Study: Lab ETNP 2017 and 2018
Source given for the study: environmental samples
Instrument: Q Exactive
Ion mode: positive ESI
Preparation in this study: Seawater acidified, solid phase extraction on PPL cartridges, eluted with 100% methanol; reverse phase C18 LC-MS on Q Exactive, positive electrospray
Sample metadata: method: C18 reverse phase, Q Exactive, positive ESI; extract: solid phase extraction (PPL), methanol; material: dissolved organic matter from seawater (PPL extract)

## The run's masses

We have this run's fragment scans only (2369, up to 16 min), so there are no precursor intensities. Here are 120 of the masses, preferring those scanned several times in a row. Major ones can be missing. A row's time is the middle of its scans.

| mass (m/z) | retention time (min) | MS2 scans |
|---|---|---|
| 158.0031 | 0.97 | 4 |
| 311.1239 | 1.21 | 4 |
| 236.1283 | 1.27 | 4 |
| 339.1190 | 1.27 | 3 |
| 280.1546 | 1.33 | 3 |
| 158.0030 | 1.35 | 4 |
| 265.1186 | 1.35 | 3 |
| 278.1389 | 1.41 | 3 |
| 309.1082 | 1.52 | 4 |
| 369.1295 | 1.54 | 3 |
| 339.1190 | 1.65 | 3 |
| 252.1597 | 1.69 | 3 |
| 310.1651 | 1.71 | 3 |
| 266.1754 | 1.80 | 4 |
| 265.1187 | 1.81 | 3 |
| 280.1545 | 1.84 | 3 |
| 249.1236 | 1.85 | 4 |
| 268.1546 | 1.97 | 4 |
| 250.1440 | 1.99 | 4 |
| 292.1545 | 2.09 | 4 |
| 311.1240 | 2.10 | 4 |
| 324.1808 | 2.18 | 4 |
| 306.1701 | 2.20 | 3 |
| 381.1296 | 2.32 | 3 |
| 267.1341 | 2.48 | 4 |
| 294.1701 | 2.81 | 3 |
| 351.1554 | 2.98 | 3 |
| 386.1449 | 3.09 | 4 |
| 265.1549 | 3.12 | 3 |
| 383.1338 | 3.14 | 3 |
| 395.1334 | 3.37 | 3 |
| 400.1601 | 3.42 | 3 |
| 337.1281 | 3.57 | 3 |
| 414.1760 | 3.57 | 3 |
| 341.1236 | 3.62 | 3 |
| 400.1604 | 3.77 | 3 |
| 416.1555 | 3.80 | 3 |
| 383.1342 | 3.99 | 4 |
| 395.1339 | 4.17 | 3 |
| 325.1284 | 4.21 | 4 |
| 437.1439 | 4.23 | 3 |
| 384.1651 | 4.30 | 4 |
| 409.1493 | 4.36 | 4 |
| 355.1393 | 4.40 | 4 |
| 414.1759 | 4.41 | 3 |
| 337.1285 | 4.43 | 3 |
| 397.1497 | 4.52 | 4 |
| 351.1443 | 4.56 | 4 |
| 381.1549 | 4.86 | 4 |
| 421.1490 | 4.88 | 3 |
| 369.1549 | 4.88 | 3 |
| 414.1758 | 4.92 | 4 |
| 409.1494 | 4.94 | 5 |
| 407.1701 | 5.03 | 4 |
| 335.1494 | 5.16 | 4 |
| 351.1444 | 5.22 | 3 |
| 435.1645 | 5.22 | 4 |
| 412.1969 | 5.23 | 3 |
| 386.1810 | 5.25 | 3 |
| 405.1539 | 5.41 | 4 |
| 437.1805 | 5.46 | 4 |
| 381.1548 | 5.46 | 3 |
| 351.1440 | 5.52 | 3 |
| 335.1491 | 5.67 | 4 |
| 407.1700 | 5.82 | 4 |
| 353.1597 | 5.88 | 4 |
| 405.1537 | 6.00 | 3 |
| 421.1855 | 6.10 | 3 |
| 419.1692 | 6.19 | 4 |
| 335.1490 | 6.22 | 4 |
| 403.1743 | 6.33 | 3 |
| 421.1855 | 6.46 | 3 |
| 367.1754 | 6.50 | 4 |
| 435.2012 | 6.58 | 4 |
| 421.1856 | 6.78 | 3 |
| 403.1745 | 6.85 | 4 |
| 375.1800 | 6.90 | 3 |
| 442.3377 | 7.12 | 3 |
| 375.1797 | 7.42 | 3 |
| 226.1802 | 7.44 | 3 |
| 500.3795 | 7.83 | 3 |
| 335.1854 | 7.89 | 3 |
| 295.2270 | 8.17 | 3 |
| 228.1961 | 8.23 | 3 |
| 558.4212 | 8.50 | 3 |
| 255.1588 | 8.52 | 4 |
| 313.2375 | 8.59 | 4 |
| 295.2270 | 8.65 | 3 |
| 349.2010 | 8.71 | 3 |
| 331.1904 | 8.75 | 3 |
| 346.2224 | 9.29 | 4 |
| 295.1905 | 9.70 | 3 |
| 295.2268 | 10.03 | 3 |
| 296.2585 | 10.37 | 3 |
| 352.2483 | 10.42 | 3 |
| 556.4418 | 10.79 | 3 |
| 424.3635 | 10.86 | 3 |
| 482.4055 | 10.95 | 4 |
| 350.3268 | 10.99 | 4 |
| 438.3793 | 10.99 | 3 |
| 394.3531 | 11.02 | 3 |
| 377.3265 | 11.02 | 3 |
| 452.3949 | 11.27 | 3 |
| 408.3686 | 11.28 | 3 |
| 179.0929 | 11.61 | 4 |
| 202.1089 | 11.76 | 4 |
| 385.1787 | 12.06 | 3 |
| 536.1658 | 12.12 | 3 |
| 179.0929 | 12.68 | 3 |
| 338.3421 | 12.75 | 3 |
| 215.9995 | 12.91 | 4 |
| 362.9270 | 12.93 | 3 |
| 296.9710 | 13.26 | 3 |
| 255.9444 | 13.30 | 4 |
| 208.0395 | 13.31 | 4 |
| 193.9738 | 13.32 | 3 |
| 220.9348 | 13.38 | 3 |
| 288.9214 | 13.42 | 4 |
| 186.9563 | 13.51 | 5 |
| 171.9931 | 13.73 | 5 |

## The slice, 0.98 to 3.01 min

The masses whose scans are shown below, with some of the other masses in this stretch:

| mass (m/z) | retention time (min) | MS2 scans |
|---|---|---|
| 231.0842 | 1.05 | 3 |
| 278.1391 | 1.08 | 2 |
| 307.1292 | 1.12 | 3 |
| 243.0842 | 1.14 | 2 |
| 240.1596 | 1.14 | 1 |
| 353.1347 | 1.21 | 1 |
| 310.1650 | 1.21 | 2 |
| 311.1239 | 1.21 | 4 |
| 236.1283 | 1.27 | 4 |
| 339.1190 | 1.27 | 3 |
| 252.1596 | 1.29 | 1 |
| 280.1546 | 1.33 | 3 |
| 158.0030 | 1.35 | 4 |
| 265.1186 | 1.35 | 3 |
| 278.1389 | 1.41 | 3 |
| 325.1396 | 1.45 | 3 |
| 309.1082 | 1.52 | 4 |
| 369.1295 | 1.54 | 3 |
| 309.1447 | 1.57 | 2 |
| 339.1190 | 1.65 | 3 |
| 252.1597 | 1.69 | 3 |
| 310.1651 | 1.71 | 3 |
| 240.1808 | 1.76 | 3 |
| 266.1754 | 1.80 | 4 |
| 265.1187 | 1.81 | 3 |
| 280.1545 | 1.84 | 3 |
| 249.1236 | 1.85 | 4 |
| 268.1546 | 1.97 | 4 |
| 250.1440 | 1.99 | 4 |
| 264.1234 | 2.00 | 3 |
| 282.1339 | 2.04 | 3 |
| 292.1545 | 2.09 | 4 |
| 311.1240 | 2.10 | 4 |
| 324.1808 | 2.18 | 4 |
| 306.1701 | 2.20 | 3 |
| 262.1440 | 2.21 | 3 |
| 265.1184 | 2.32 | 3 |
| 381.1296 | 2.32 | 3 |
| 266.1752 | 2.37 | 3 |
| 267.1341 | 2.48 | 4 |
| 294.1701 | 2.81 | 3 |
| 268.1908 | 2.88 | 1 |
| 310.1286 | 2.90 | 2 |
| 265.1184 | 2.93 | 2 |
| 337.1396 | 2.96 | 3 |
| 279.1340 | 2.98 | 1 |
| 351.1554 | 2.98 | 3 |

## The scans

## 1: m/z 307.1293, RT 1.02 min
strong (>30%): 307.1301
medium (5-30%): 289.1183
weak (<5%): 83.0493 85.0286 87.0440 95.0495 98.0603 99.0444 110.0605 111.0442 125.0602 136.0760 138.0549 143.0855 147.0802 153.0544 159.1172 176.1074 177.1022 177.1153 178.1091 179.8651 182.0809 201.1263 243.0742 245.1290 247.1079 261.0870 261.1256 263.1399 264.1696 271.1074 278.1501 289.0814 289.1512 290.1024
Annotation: Best ion formula, uncertain: C15H19N2O5+.
Peaks: 83.0493: C5H7O+ | 85.0286: C4H5O2+ | 87.0440: C4H7O2+ | 95.0495: C6H7O+ | 98.0603: C5H8NO+ | 99.0444: C5H7O2+ | 110.0605: C6H8NO+ | 111.0442: C6H7O2+ | 125.0602: C7H9O2+ | 136.0760: C8H10NO+ | 138.0549: C7H8NO2+ | 143.0855: C11H11+ | 147.0802: C10H11O+ | 153.0544: C8H9O3+ | 159.1172: C12H15+ | 176.1074: C11H14NO+ | 177.1022: C10H13N2O+ | 177.1153: C11H15NO+• | 182.0809: C9H12NO3+ | 245.1290: C14H17N2O2+ (loss of CH2O3) | 247.1079: C13H15N2O3+ (loss of C2H4O2) | 261.0870: C13H13N2O4+ (loss of C2H6O) | 263.1399: C14H19N2O3+ (loss of CO2) | 271.1074: C15H15N2O3+ (loss of 2 H2O) | 289.1183: C15H17N2O4+ (loss of H2O) | 290.1024: C15H16NO5+ (loss of NH3) | 307.1301: C15H19N2O5+ (precursor)

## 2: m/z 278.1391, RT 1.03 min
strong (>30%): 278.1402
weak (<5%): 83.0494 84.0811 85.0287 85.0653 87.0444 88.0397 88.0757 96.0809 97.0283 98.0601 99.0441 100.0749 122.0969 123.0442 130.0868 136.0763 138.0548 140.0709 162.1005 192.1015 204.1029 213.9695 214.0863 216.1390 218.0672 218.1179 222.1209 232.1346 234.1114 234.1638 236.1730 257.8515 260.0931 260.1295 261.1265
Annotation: C15H20NO4+; most likely C15H19NO4 as [M+H]+. No structure assigned.
Peaks: 83.0494: C5H7O+ | 84.0811: C5H10N+ | 85.0287: C4H5O2+ | 85.0653: C5H9O+ | 87.0444: C4H7O2+ | 88.0397: C3H6NO2+ | 88.0757: C4H10NO+ | 96.0809: C6H10N+ | 97.0283: C5H5O2+ | 98.0601: C5H8NO+ | 99.0441: C5H7O2+ | 100.0749: C5H10NO+ | 122.0969: C8H12N+ | 123.0442: C7H7O2+ | 130.0868: C6H12NO2+ | 136.0763: C8H10NO+ | 138.0548: C7H8NO2+ | 140.0709: C7H10NO2+ | 192.1015: C11H14NO2+ (loss of C4H6O2) | 204.1029: C12H14NO2+ (loss of C3H6O2) | 214.0863: C13H12NO2+ | 216.1390: C14H18NO+ (loss of CH2O3) | 218.1179: C13H16NO2+ (loss of C2H4O2) | 278.1402: C15H20NO4+ (precursor)

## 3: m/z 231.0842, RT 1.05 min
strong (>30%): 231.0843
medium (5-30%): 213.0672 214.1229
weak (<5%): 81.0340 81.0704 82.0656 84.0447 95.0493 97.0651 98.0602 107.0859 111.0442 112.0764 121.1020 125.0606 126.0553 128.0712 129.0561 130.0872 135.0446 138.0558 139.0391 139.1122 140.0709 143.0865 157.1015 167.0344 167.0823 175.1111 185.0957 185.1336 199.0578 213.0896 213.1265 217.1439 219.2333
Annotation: Composition C8H16NaO6+; not identified further. This scan alone may not settle the call.

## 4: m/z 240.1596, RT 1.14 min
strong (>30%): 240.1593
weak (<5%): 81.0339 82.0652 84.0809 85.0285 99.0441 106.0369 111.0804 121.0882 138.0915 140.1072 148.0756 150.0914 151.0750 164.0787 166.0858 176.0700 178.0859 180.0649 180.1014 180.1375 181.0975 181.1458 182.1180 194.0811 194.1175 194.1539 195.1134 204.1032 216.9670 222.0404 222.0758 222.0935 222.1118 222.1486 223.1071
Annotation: Composition C13H22NO3+; not identified further. This scan alone may not settle the call.
Peaks: 81.0339: C5H5O+ | 82.0652: C5H8N+ | 84.0809: C5H10N+ | 85.0285: C4H5O2+ | 99.0441: C5H7O2+ | 111.0804: C7H11O+ | 121.0882: C8H11N+• | 138.0915: C8H12NO+ | 140.1072: C8H14NO+ | 150.0914: C9H12NO+ (loss of C4H10O2) | 151.0750: C9H11O2+ (loss of C4H11NO) | 166.0858: C9H12NO2+ (loss of C4H10O) | 178.0859: C10H12NO2+ | 180.1014: C10H14NO2+ (loss of C3H8O) | 180.1375: C11H18NO+ (loss of C2H4O2) | 182.1180: C10H16NO2+ (loss of C3H6O) | 194.1175: C11H16NO2+ (loss of C2H6O) | 194.1539: C12H20NO+ (loss of CH2O2) | 222.1486: C13H20NO2+ (loss of H2O) | 240.1593: C13H22NO3+ (precursor)

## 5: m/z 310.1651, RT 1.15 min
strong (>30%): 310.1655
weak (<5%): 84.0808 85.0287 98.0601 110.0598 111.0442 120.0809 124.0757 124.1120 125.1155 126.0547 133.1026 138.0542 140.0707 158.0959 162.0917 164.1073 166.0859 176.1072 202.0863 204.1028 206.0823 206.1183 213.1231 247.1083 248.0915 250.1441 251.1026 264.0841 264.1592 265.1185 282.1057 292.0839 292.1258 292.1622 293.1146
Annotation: Best ion formula, uncertain: C16H24NO5+. This scan alone may not settle the call.
Peaks: 84.0808: C5H10N+ | 85.0287: C4H5O2+ | 98.0601: C5H8NO+ | 110.0598: C6H8NO+ | 111.0442: C6H7O2+ | 120.0809: C8H10N+ | 124.0757: C7H10NO+ | 124.1120: C8H14N+ | 126.0547: C6H8NO2+ | 138.0542: C7H8NO2+ | 140.0707: C7H10NO2+ | 158.0959: C11H12N+ | 162.0917: C10H12NO+ | 164.1073: C10H14NO+ | 166.0859: C9H12NO2+ | 176.1072: C11H14NO+ | 204.1028: C12H14NO2+ | 206.0823: C11H12NO3+ | 206.1183: C12H16NO2+ | 248.0915: C13H14NO4+ | 250.1441: C14H20NO3+ (loss of C2H4O2) | 264.1592: C15H22NO3+ (loss of CH2O2) | 310.1655: C16H24NO5+ (precursor)

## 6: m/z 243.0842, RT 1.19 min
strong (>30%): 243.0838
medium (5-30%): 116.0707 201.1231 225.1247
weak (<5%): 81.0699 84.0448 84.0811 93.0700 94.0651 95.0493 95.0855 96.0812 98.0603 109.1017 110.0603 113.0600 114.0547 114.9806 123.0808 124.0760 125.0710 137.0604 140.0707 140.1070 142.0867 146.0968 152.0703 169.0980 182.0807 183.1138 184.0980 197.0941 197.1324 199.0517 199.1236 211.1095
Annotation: Fragments with one fitting formula: 152.0703 C8H10NO2+, 140.0707 C7H10NO2+, 125.0710 C6H9N2O+, 124.0760 C7H10NO+, 114.0547 C5H8NO2+, 113.0600 C6H9O2+, 110.0603 C6H8NO+, 98.0603 C5H8NO+, 96.0812 C6H10N+, 94.0651 C6H8N+, 93.0700 C7H9+, 84.0811 C5H10N+, 84.0448 C4H6NO+, 81.0699 C6H9+. Commonly read as 84.0811 (lysine or pipecolate immonium), 84.0448 (glutamate or glutamine fragment), though other structures fit. No formula scored well. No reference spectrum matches.

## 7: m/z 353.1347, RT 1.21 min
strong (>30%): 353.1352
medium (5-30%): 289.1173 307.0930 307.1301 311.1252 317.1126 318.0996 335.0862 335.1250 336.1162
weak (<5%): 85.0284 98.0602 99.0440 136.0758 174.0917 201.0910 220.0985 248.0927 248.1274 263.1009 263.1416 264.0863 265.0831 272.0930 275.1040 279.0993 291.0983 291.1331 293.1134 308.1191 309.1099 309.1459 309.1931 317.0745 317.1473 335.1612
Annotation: Best ion formula, uncertain: C16H21N2O7+.
Peaks: 85.0284: C4H5O2+ | 98.0602: C5H8NO+ | 99.0440: C5H7O2+ | 136.0758: C8H10NO+ | 174.0917: C11H12NO+ | 201.0910: C13H13O2+ | 248.0927: C13H14NO4+ | 248.1274: C14H18NO3+ | 264.0863: C13H14NO5+ (loss of C3H7NO2) | 265.0831: C12H13N2O5+ (loss of C4H8O2) | 272.0930: C15H14NO4+ | 291.0983: C14H15N2O5+ (loss of C2H6O2) | 293.1134: C14H17N2O5+ (loss of C2H4O2) | 307.0930: C14H15N2O6+ (loss of C2H6O) | 307.1301: C15H19N2O5+ (loss of CH2O2) | 317.1126: C16H17N2O5+ (loss of 2 H2O) | 335.1250: C16H19N2O6+ (loss of H2O) | 353.1352: C16H21N2O7+ (precursor)

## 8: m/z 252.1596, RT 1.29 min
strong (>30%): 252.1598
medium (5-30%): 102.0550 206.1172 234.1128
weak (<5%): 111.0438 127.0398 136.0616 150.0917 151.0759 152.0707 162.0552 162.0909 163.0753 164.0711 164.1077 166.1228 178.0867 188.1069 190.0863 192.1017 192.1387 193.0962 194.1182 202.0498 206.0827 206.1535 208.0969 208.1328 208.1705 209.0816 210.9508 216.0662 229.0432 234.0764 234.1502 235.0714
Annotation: Best ion formula, uncertain: C14H22NO3+.
Peaks: 102.0550: C4H8NO2+ | 111.0438: C6H7O2+ | 127.0398: C6H7O3+ | 150.0917: C9H12NO+ | 151.0759: C9H11O2+ | 152.0707: C8H10NO2+ | 162.0909: C10H12NO+ (loss of C4H10O2) | 163.0753: C10H11O2+ (loss of C4H11NO) | 164.0711: C9H10NO2+ (loss of C5H12O) | 164.1077: C10H14NO+ (loss of C4H8O2) | 166.1228: C10H16NO+ (loss of C4H6O2) | 178.0867: C10H12NO2+ (loss of C4H10O) | 188.1069: C12H14NO+ | 190.0863: C11H12NO2+ | 192.1017: C11H14NO2+ (loss of C3H8O) | 192.1387: C12H18NO+ (loss of C2H4O2) | 194.1182: C11H16NO2+ (loss of C3H6O) | 206.1172: C12H16NO2+ (loss of C2H6O) | 206.1535: C13H20NO+ (loss of CH2O2) | 208.0969: C11H14NO3+ (loss of C3H8) | 208.1328: C12H18NO2+ (loss of C2H4O) | 208.1705: C13H22NO+ (loss of CO2) | 252.1598: C14H22NO3+ (precursor)

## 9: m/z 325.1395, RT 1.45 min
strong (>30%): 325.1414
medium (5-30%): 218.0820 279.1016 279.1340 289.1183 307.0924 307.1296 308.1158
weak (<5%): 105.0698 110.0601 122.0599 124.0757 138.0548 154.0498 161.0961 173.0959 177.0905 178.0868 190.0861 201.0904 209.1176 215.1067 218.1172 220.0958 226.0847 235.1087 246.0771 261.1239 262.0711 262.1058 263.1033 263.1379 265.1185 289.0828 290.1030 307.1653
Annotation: Best ion formula, uncertain: C15H21N2O6+.
Peaks: 105.0698: C8H9+ | 110.0601: C6H8NO+ | 122.0599: C7H8NO+ | 124.0757: C7H10NO+ | 138.0548: C7H8NO2+ | 154.0498: C7H8NO3+ | 161.0961: C11H13O+ | 173.0959: C12H13O+ | 177.0905: C11H13O2+ | 178.0868: C10H12NO2+ | 190.0861: C11H12NO2+ | 201.0904: C13H13O2+ | 209.1176: C12H17O3+ | 215.1067: C14H15O2+ | 218.0820: C12H12NO3+ | 218.1172: C13H16NO2+ | 235.1087: C12H15N2O3+ (loss of C3H6O3) | 246.0771: C13H12NO4+ | 261.1239: C14H17N2O3+ (loss of CH2O2 + H2O) | 262.0711: C13H12NO5+ | 263.1033: C13H15N2O4+ (loss of C2H6O2) | 265.1185: C13H17N2O4+ (loss of C2H4O2) | 279.1340: C14H19N2O4+ (loss of CH2O2) | 289.1183: C15H17N2O4+ (loss of 2 H2O) | 290.1030: C15H16NO5+ (loss of H2O + NH3) | 307.1296: C15H19N2O5+ (loss of H2O) | 325.1414: C15H21N2O6+ (precursor)

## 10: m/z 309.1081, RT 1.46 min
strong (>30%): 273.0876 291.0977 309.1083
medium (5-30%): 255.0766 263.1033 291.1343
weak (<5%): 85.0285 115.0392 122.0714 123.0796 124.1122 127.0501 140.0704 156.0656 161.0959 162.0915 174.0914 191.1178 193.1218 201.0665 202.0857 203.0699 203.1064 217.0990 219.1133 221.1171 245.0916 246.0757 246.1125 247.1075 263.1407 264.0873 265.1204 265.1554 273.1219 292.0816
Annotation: C14H17N2O6+; most likely C14H16N2O6 as [M+H]+. No structure assigned.
Peaks: 85.0285: C4H5O2+ | 115.0392: C5H7O3+ | 123.0796: C8H11O+ | 124.1122: C8H14N+ | 127.0501: C5H7N2O2+ | 140.0704: C7H10NO2+ | 156.0656: C7H10NO3+ | 161.0959: C11H13O+ | 162.0915: C10H12NO+ | 174.0914: C11H12NO+ | 193.1218: C12H17O2+ | 202.0857: C12H12NO2+ | 203.0699: C12H11O3+ | 203.1064: C13H15O2+ | 219.1133: C12H15N2O2+ (loss of C2H2O4) | 221.1171: C13H17O3+ (loss of CN2O3) | 245.0916: C13H13N2O3+ (loss of CH2O2 + H2O) | 246.0757: C13H12NO4+ (loss of CH5NO2) | 247.1075: C13H15N2O3+ (loss of CH2O3) | 255.0766: C14H11N2O3+ (loss of 3 H2O) | 263.1033: C13H15N2O4+ (loss of CH2O2) | 264.0873: C13H14NO5+ (loss of CH3NO) | 273.0876: C14H13N2O4+ (loss of 2 H2O) | 291.0977: C14H15N2O5+ (loss of H2O) | 292.0816: C14H14NO6+ (loss of NH3) | 309.1083: C14H17N2O6+ (precursor)

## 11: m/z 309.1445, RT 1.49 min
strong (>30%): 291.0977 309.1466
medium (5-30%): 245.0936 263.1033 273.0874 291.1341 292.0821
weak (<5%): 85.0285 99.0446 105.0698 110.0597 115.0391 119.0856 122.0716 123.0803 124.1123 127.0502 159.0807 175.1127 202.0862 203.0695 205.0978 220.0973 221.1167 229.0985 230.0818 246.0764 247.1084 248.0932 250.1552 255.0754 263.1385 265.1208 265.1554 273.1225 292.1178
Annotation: Best ion formula, uncertain: C15H21N2O5+.

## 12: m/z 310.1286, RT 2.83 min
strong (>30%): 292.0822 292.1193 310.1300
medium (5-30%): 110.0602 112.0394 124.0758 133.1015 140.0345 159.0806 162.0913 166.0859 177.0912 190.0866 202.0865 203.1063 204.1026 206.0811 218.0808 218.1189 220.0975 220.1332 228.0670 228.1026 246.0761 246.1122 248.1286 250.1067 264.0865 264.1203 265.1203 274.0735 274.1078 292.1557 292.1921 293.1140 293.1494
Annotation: Composition C15H20NO6+; not identified further.
Peaks: 110.0602: C6H8NO+ | 112.0394: C5H6NO2+ | 124.0758: C7H10NO+ | 133.1015: C10H13+ | 140.0345: C6H6NO3+ | 159.0806: C11H11O+ | 162.0913: C10H12NO+ | 166.0859: C9H12NO2+ | 177.0912: C11H13O2+ | 190.0866: C11H12NO2+ | 202.0865: C12H12NO2+ | 203.1063: C13H15O2+ | 204.1026: C12H14NO2+ | 206.0811: C11H12NO3+ | 218.0808: C12H12NO3+ (loss of C3H8O3) | 220.0975: C12H14NO3+ (loss of C3H6O3) | 220.1332: C13H18NO2+ (loss of C2H2O4) | 228.1026: C14H14NO2+ | 246.0761: C13H12NO4+ | 246.1122: C14H16NO3+ (loss of CH2O2 + H2O) | 248.1286: C14H18NO3+ (loss of CH2O3) | 250.1067: C13H16NO4+ (loss of C2H4O2) | 264.0865: C13H14NO5+ (loss of C2H6O) | 274.1078: C15H16NO4+ (loss of 2 H2O) | 292.1193: C15H18NO5+ (loss of H2O) | 310.1300: C15H20NO6+ (precursor)

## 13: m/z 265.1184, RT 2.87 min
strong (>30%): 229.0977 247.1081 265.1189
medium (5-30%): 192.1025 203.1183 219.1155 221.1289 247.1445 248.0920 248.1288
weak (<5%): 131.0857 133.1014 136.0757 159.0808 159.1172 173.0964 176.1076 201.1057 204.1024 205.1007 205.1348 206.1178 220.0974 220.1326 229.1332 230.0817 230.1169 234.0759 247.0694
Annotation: Composition C13H17N2O4+; not identified further.
Peaks: 136.0757: C8H10NO+ | 159.0808: C11H11O+ | 176.1076: C11H14NO+ (loss of C2H3NO3) | 192.1025: C11H14NO2+ (loss of C2H3NO2) | 203.1183: C12H15N2O+ (loss of CH2O3) | 206.1178: C12H16NO2+ (loss of CHNO2) | 221.1289: C12H17N2O2+ (loss of CO2) | 229.0977: C13H13N2O2+ (loss of 2 H2O) | 247.1081: C13H15N2O3+ (loss of H2O) | 248.0920: C13H14NO4+ (loss of NH3) | 265.1189: C13H17N2O4+ (precursor)

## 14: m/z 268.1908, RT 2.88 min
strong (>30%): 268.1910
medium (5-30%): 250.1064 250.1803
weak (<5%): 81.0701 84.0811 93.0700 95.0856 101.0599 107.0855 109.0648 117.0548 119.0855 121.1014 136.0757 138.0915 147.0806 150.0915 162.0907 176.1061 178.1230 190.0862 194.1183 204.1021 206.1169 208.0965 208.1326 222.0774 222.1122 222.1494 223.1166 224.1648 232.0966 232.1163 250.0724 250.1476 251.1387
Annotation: Composition C15H26NO3+; not identified further.
Peaks: 81.0701: C6H9+ | 84.0811: C5H10N+ | 93.0700: C7H9+ | 95.0856: C7H11+ | 101.0599: C5H9O2+ | 107.0855: C8H11+ | 109.0648: C7H9O+ | 117.0548: C5H9O3+ | 119.0855: C9H11+ | 121.1014: C9H13+ | 136.0757: C8H10NO+ | 150.0915: C9H12NO+ | 178.1230: C11H16NO+ (loss of C4H10O2) | 194.1183: C11H16NO2+ (loss of C4H10O) | 206.1169: C12H16NO2+ | 208.1326: C12H18NO2+ (loss of C3H8O) | 222.1494: C13H20NO2+ (loss of C2H6O) | 224.1648: C13H22NO2+ (loss of C2H4O) | 250.1803: C15H24NO2+ (loss of H2O) | 268.1910: C15H26NO3+ (precursor)

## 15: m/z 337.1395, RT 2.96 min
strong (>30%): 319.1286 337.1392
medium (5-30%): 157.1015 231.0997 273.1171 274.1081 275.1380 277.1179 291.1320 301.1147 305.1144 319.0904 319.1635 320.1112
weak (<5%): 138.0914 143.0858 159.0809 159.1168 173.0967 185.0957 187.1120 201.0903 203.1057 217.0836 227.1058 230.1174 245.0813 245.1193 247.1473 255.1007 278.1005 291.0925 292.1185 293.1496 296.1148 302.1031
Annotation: Best ion formula, uncertain: C16H21N2O6+.
Peaks: 138.0914: C8H12NO+ | 143.0858: C11H11+ | 157.1015: C12H13+ | 159.0809: C11H11O+ | 159.1168: C12H15+ | 173.0967: C12H13O+ | 185.0957: C13H13O+ | 187.1120: C13H15O+ | 201.0903: C13H13O2+ | 230.1174: C14H16NO2+ | 245.0813: C14H13O4+ (loss of C2H8N2O2) | 274.1081: C15H16NO4+ (loss of CH5NO2) | 277.1179: C14H17N2O4+ (loss of C2H4O2) | 292.1185: C15H18NO5+ (loss of CH3NO) | 293.1496: C15H21N2O4+ (loss of CO2) | 302.1031: C16H16NO5+ (loss of H2O + NH3) | 305.1144: C15H17N2O5+ (loss of CH4O) | 319.1286: C16H19N2O5+ (loss of H2O) | 337.1392: C16H21N2O6+ (precursor)

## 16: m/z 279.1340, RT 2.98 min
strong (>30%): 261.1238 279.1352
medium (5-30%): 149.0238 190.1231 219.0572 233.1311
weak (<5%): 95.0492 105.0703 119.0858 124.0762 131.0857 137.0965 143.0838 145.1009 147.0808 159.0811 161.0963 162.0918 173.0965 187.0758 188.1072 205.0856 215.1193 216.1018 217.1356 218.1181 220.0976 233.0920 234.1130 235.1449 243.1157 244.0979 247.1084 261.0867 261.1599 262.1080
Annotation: Best ion formula, uncertain: C14H19N2O4+. This scan alone may not settle the call.
Peaks: 95.0492: C6H7O+ | 105.0703: C8H9+ | 119.0858: C9H11+ | 124.0762: C7H10NO+ | 131.0857: C10H11+ | 137.0965: C9H13O+ | 145.1009: C11H13+ | 147.0808: C10H11O+ | 149.0238: C8H5O3+ | 159.0811: C11H11O+ | 161.0963: C11H13O+ | 162.0918: C10H12NO+ | 173.0965: C12H13O+ | 187.0758: C12H11O2+ (loss of C2H8N2O2) | 188.1072: C12H14NO+ (loss of C2H5NO3) | 190.1231: C12H16NO+ (loss of C2H3NO3) | 205.0856: C12H13O3+ (loss of C2H6N2O) | 216.1018: C13H14NO2+ (loss of CH5NO2) | 218.1181: C13H16NO2+ (loss of CH3NO2) | 220.0976: C12H14NO3+ (loss of C2H5NO) | 233.0920: C12H13N2O3+ (loss of C2H6O) | 234.1130: C13H16NO3+ (loss of CH3NO) | 235.1449: C13H19N2O2+ (loss of CO2) | 244.0979: C14H14NO3+ (loss of H2O + NH3) | 247.1084: C13H15N2O3+ (loss of CH4O) | 261.1238: C14H17N2O3+ (loss of H2O) | 262.1080: C14H16NO4+ (loss of NH3) | 279.1352: C14H19N2O4+ (precursor)

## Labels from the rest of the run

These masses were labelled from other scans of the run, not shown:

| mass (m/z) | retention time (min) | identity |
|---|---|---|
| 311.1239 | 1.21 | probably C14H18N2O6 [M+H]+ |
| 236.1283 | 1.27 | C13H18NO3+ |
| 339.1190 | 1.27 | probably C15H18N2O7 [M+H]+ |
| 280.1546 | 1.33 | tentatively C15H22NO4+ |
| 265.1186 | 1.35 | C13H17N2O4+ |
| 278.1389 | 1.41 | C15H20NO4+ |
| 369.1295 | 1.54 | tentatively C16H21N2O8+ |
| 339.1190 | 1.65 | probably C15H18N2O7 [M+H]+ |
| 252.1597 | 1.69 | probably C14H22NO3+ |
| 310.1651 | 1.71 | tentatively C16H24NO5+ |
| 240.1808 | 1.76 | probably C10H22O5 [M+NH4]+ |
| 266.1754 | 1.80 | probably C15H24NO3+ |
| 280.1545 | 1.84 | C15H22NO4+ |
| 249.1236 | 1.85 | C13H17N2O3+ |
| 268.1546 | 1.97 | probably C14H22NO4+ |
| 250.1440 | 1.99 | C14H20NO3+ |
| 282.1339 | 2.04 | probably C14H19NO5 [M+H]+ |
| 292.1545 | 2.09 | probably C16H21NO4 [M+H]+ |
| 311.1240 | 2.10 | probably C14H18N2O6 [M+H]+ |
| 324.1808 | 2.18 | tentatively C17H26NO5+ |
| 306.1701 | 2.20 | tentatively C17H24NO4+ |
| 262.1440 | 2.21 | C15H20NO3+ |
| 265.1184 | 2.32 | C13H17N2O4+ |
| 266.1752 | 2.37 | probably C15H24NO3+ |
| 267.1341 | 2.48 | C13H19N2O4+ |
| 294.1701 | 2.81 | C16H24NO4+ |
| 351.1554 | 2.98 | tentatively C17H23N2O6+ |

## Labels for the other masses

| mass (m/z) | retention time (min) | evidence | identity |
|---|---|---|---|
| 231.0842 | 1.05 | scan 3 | probably C8H16NaO6+ |
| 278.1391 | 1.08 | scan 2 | probably C15H19NO4 [M+H]+ |
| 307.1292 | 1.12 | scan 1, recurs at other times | tentatively C15H19N2O5+ (perhaps background, or a peak's tail) |
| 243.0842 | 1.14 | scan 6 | unknown |
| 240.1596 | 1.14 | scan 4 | probably C13H22NO3+ |
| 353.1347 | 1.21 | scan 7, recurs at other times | tentatively C16H21N2O7+ (perhaps background, or a peak's tail) |
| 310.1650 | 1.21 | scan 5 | tentatively C16H24NO5+ |
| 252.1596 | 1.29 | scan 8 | tentatively C14H22NO3+ |
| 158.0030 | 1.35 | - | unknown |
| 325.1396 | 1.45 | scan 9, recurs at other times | tentatively C15H21N2O6+ (perhaps background, or a peak's tail) |
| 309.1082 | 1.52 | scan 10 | probably C14H16N2O6 [M+H]+ |
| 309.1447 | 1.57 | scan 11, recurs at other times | tentatively C15H21N2O5+ (perhaps background, or a peak's tail) |
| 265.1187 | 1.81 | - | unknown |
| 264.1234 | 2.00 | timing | probably [M+H-H2O]+ of the molecule that gives 282.1339 (C14H19NO5) |
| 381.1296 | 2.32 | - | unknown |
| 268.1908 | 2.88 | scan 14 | C15H26NO3+ |
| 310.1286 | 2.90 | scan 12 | C15H20NO6+ |
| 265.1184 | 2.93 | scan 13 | C13H17N2O4+ |
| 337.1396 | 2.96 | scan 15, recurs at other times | tentatively C16H21N2O6+ (perhaps background, or a peak's tail) |
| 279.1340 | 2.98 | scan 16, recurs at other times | tentatively C14H19N2O4+ (perhaps background, or a peak's tail) |

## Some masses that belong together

- At 2.04 min, 2 masses probably come from one molecule, C14H19NO5: 282.1339 [M+H]+ and 264.1234 [M+H-H2O]+.